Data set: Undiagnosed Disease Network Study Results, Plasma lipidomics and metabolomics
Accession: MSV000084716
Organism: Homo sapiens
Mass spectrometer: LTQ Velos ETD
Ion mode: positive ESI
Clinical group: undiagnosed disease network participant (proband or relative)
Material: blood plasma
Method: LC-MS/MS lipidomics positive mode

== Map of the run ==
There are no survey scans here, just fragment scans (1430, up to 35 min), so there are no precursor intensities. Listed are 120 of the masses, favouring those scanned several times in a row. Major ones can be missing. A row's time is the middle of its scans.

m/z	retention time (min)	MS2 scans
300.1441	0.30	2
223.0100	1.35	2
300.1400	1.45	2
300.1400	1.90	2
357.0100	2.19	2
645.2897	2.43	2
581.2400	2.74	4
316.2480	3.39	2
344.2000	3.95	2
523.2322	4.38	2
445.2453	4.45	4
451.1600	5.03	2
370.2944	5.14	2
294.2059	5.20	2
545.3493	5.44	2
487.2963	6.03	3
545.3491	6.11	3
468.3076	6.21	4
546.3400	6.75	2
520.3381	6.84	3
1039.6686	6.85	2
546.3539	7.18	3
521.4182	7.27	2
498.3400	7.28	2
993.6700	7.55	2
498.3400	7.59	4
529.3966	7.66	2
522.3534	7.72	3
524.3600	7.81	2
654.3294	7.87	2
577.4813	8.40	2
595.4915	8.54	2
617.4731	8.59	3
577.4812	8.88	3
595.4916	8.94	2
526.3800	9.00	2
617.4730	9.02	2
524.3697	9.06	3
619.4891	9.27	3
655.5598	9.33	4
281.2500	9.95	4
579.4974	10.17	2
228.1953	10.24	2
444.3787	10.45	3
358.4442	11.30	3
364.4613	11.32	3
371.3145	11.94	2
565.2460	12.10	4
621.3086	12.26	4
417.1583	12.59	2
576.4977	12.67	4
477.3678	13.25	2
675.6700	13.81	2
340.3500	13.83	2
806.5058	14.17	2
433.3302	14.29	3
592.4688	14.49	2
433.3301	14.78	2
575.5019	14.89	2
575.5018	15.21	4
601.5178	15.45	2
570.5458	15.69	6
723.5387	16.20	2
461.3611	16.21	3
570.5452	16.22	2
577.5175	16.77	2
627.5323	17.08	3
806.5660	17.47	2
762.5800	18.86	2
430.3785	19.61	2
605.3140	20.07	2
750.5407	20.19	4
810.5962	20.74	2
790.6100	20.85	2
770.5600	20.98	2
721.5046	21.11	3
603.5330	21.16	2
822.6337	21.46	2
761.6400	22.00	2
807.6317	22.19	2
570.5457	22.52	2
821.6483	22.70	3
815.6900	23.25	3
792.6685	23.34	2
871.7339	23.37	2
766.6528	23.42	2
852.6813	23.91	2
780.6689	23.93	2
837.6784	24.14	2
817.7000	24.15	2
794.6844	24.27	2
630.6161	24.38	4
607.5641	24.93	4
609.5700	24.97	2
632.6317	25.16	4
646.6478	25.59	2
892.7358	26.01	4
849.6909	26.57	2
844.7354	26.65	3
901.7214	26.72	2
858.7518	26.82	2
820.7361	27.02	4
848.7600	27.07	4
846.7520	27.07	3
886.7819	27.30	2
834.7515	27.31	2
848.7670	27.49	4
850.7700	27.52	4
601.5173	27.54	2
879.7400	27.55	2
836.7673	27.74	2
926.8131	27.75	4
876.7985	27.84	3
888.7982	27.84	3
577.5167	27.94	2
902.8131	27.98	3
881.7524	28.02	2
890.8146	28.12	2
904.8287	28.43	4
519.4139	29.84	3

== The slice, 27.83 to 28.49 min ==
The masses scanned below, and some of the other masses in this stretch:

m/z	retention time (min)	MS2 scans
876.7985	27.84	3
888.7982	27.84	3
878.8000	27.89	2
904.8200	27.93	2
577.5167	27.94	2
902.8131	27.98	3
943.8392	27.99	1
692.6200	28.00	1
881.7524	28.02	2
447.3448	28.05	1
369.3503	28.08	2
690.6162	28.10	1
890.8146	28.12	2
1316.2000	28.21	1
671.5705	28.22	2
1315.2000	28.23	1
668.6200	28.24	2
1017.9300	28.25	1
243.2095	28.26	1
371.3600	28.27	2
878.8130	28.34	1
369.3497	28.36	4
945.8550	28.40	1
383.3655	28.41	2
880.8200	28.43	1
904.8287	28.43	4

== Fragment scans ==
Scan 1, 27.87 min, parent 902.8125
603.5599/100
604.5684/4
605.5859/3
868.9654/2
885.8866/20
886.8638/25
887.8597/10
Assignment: Ion formula C57H108NO6+; adduct and structure open.
Peaks: m/z 603.5599 C39H73NO3+•

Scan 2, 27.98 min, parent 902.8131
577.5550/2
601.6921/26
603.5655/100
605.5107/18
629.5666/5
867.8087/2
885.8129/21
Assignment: Ion formula C57H108NO6+; adduct and structure open.

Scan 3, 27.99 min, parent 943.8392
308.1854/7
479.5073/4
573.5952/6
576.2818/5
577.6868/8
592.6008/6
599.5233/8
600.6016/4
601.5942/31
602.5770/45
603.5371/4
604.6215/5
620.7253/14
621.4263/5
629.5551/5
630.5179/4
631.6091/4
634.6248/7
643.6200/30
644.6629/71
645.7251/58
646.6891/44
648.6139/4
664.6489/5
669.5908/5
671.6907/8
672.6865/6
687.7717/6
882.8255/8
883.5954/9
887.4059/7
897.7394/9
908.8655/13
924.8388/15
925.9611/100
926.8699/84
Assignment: Tentative composition C59H111N2O6+. Another ion of the same compound would help confirm this.

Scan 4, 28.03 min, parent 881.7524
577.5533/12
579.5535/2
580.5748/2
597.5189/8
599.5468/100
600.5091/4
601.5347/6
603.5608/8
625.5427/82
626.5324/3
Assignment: Ion formula C55H102NaO6+; adduct and structure open. This scan alone may not settle the call.

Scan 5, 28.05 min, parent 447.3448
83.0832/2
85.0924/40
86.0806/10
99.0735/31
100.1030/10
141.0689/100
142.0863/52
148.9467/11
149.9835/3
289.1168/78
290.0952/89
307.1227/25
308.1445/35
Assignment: Tentative composition C28H47O4+. This scan alone may not settle the call. Some main peaks are unassigned, so the spectrum may be mixed.

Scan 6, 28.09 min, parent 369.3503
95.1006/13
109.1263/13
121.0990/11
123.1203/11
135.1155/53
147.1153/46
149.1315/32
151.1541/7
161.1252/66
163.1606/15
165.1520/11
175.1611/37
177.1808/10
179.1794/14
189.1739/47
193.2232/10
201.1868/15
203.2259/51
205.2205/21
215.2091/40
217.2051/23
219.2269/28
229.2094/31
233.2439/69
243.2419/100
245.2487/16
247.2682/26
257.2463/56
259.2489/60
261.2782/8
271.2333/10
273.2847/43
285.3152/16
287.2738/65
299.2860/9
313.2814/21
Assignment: Tentative composition C27H45+. This scan alone may not settle the call. Some main peaks are unassigned, so the spectrum may be mixed.

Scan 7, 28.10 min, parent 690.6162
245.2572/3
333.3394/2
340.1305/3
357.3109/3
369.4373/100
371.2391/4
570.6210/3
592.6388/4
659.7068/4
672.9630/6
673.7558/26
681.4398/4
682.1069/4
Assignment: Tentative composition C47H80NO2+. This scan alone may not settle the call. Some main peaks are unassigned, so the spectrum may be mixed.

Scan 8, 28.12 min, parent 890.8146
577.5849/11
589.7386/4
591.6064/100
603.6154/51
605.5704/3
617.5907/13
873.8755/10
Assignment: Tentative composition C56H108NO6+.
Peaks: m/z 591.6064 C40H79O2+

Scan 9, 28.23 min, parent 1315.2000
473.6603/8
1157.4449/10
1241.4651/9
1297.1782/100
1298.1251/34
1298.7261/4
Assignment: Tentative composition C90H156NO4+. Another ion of the same compound would help confirm this.

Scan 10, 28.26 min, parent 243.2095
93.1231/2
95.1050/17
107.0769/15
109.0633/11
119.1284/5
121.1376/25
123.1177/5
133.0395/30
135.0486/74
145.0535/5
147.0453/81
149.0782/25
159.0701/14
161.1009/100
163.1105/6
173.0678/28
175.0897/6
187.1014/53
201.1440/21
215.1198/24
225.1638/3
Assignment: Ion formula C18H27+; adduct and structure open. This scan alone may not settle the call. Some main peaks are unassigned, so the spectrum may be mixed.

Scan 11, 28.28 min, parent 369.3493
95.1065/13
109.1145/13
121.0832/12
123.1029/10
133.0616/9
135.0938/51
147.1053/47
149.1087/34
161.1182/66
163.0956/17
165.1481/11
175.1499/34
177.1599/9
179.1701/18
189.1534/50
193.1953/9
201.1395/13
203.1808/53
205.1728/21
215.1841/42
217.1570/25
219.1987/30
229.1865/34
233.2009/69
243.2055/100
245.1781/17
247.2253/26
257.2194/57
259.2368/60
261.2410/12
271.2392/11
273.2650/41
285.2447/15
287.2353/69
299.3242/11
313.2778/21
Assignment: Tentative composition C27H45+. This scan alone may not settle the call. Some main peaks are unassigned, so the spectrum may be mixed.

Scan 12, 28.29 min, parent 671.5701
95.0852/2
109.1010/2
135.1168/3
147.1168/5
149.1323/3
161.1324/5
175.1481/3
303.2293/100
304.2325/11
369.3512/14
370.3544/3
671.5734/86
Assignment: A weak lead: CE 18:2, C45H76O2, [M+Na]+.
Peaks: m/z 147.1168 C11H15+; m/z 161.1324 C12H17+; m/z 303.2293 C18H32NaO2+; m/z 369.3512 C27H45+; m/z 671.5734 C45H76NaO2+ (precursor)

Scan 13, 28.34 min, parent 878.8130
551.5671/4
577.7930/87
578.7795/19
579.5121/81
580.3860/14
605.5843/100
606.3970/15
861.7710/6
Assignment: Tentative composition C55H108NO6+. This scan alone may not settle the call.

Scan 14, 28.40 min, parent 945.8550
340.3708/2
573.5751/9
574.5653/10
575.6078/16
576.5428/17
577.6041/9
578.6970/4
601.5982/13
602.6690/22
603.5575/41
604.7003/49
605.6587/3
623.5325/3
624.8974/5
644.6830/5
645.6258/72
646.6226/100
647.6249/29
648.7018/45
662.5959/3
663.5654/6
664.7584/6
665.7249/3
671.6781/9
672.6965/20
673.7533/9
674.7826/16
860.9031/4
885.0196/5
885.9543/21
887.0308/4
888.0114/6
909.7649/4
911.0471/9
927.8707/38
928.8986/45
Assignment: Tentative composition C59H113N2O6+. Another ion of the same compound would help confirm this.
Peaks: m/z 577.6041 C38H77N2O+; m/z 603.5575 C36H75O6+; m/z 645.6258 C42H81N2O2+; m/z 648.7018 C44H90NO+; m/z 663.5654 C40H75N2O5+; m/z 671.6781 C45H87N2O+

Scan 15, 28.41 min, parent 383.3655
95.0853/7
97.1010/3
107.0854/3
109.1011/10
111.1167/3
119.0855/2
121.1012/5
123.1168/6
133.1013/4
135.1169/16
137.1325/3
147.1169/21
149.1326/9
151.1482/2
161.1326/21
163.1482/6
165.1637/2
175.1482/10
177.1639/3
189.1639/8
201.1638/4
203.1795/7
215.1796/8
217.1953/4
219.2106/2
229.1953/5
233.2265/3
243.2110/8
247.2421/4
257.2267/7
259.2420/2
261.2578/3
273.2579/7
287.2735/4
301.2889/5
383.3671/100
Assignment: Ion formula C28H47+; adduct and structure open.
Peaks: m/z 95.0853 C7H11+; m/z 97.1010 C7H13+; m/z 107.0854 C8H11+; m/z 109.1011 C8H13+; m/z 111.1167 C8H15+; m/z 119.0855 C9H11+; m/z 121.1012 C9H13+; m/z 123.1168 C9H15+; m/z 133.1013 C10H13+; m/z 135.1169 C10H15+; m/z 137.1325 C10H17+; m/z 147.1169 C11H15+; m/z 149.1326 C11H17+; m/z 151.1482 C11H19+; m/z 161.1326 C12H17+; m/z 163.1482 C12H19+; m/z 165.1637 C12H21+; m/z 175.1482 C13H19+; m/z 177.1639 C13H21+; m/z 189.1639 C14H21+ (loss of C14H26); m/z 201.1638 C15H21+ (loss of C13H26); m/z 203.1795 C15H23+ (loss of C13H24); m/z 215.1796 C16H23+ (loss of C12H24); m/z 217.1953 C16H25+ (loss of C12H22); m/z 219.2106 C16H27+ (loss of C12H20); m/z 229.1953 C17H25+ (loss of C11H22); m/z 233.2265 C17H29+ (loss of C11H18); m/z 243.2110 C18H27+ (loss of C10H20); m/z 247.2421 C18H31+ (loss of C10H16); m/z 257.2267 C19H29+ (loss of C9H18); m/z 259.2420 C19H31+ (loss of C9H16); m/z 261.2578 C19H33+ (loss of C9H14); m/z 273.2579 C20H33+ (loss of C8H14); m/z 287.2735 C21H35+ (loss of C7H12); m/z 301.2889 C22H37+ (loss of C6H10); m/z 383.3671 C28H47+ (precursor)

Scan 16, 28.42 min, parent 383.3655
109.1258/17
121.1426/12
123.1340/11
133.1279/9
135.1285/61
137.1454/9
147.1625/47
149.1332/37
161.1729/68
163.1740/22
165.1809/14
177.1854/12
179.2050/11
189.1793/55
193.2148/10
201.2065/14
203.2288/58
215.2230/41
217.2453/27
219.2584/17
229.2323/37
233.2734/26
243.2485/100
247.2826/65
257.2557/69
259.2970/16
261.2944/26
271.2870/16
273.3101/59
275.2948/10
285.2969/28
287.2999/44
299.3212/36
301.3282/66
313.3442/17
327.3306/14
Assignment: Ion formula C28H47+; adduct and structure open. This scan alone may not settle the call. Some main peaks are unassigned, so the spectrum may be mixed.

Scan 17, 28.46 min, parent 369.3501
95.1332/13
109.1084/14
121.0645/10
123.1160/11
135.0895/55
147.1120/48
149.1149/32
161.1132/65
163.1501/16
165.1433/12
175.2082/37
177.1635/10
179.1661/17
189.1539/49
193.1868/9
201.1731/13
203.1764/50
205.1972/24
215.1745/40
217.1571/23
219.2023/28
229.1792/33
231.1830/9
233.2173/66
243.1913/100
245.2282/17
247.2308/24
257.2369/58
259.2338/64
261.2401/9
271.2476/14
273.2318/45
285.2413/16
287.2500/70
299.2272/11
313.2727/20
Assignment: Tentative composition C27H45+. This scan alone may not settle the call. Some main peaks are unassigned, so the spectrum may be mixed.

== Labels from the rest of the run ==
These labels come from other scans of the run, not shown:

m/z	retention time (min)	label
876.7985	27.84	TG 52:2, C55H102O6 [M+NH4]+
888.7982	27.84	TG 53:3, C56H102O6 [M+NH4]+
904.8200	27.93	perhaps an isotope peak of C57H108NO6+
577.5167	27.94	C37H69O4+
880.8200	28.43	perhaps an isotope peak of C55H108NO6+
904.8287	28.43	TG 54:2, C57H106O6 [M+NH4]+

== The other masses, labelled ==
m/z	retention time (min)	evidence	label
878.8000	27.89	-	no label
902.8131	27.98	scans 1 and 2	C57H108NO6+
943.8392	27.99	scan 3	tentatively C59H111N2O6+
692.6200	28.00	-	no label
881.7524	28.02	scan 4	probably C55H102NaO6+
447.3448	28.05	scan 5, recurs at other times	tentatively C28H47O4+ (the spectrum may be mixed) (perhaps background, or a peak's tail)
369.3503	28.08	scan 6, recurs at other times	tentatively C27H45+ (the spectrum may be mixed) (perhaps background, or a peak's tail)
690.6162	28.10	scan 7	tentatively C47H80NO2+ (the spectrum may be mixed)
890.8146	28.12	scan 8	tentatively C56H108NO6+
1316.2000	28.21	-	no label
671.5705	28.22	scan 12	tentatively CE 18:2, C45H76O2 [M+Na]+
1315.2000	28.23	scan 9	tentatively C90H156NO4+
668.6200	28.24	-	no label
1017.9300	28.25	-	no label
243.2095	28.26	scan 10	probably C18H27+ (the spectrum may be mixed)
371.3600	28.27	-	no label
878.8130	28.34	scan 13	tentatively C55H108NO6+
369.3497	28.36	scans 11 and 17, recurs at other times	tentatively C27H45+ (the spectrum may be mixed) (perhaps background, or a peak's tail)
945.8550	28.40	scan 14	tentatively C59H113N2O6+
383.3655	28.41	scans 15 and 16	C28H47+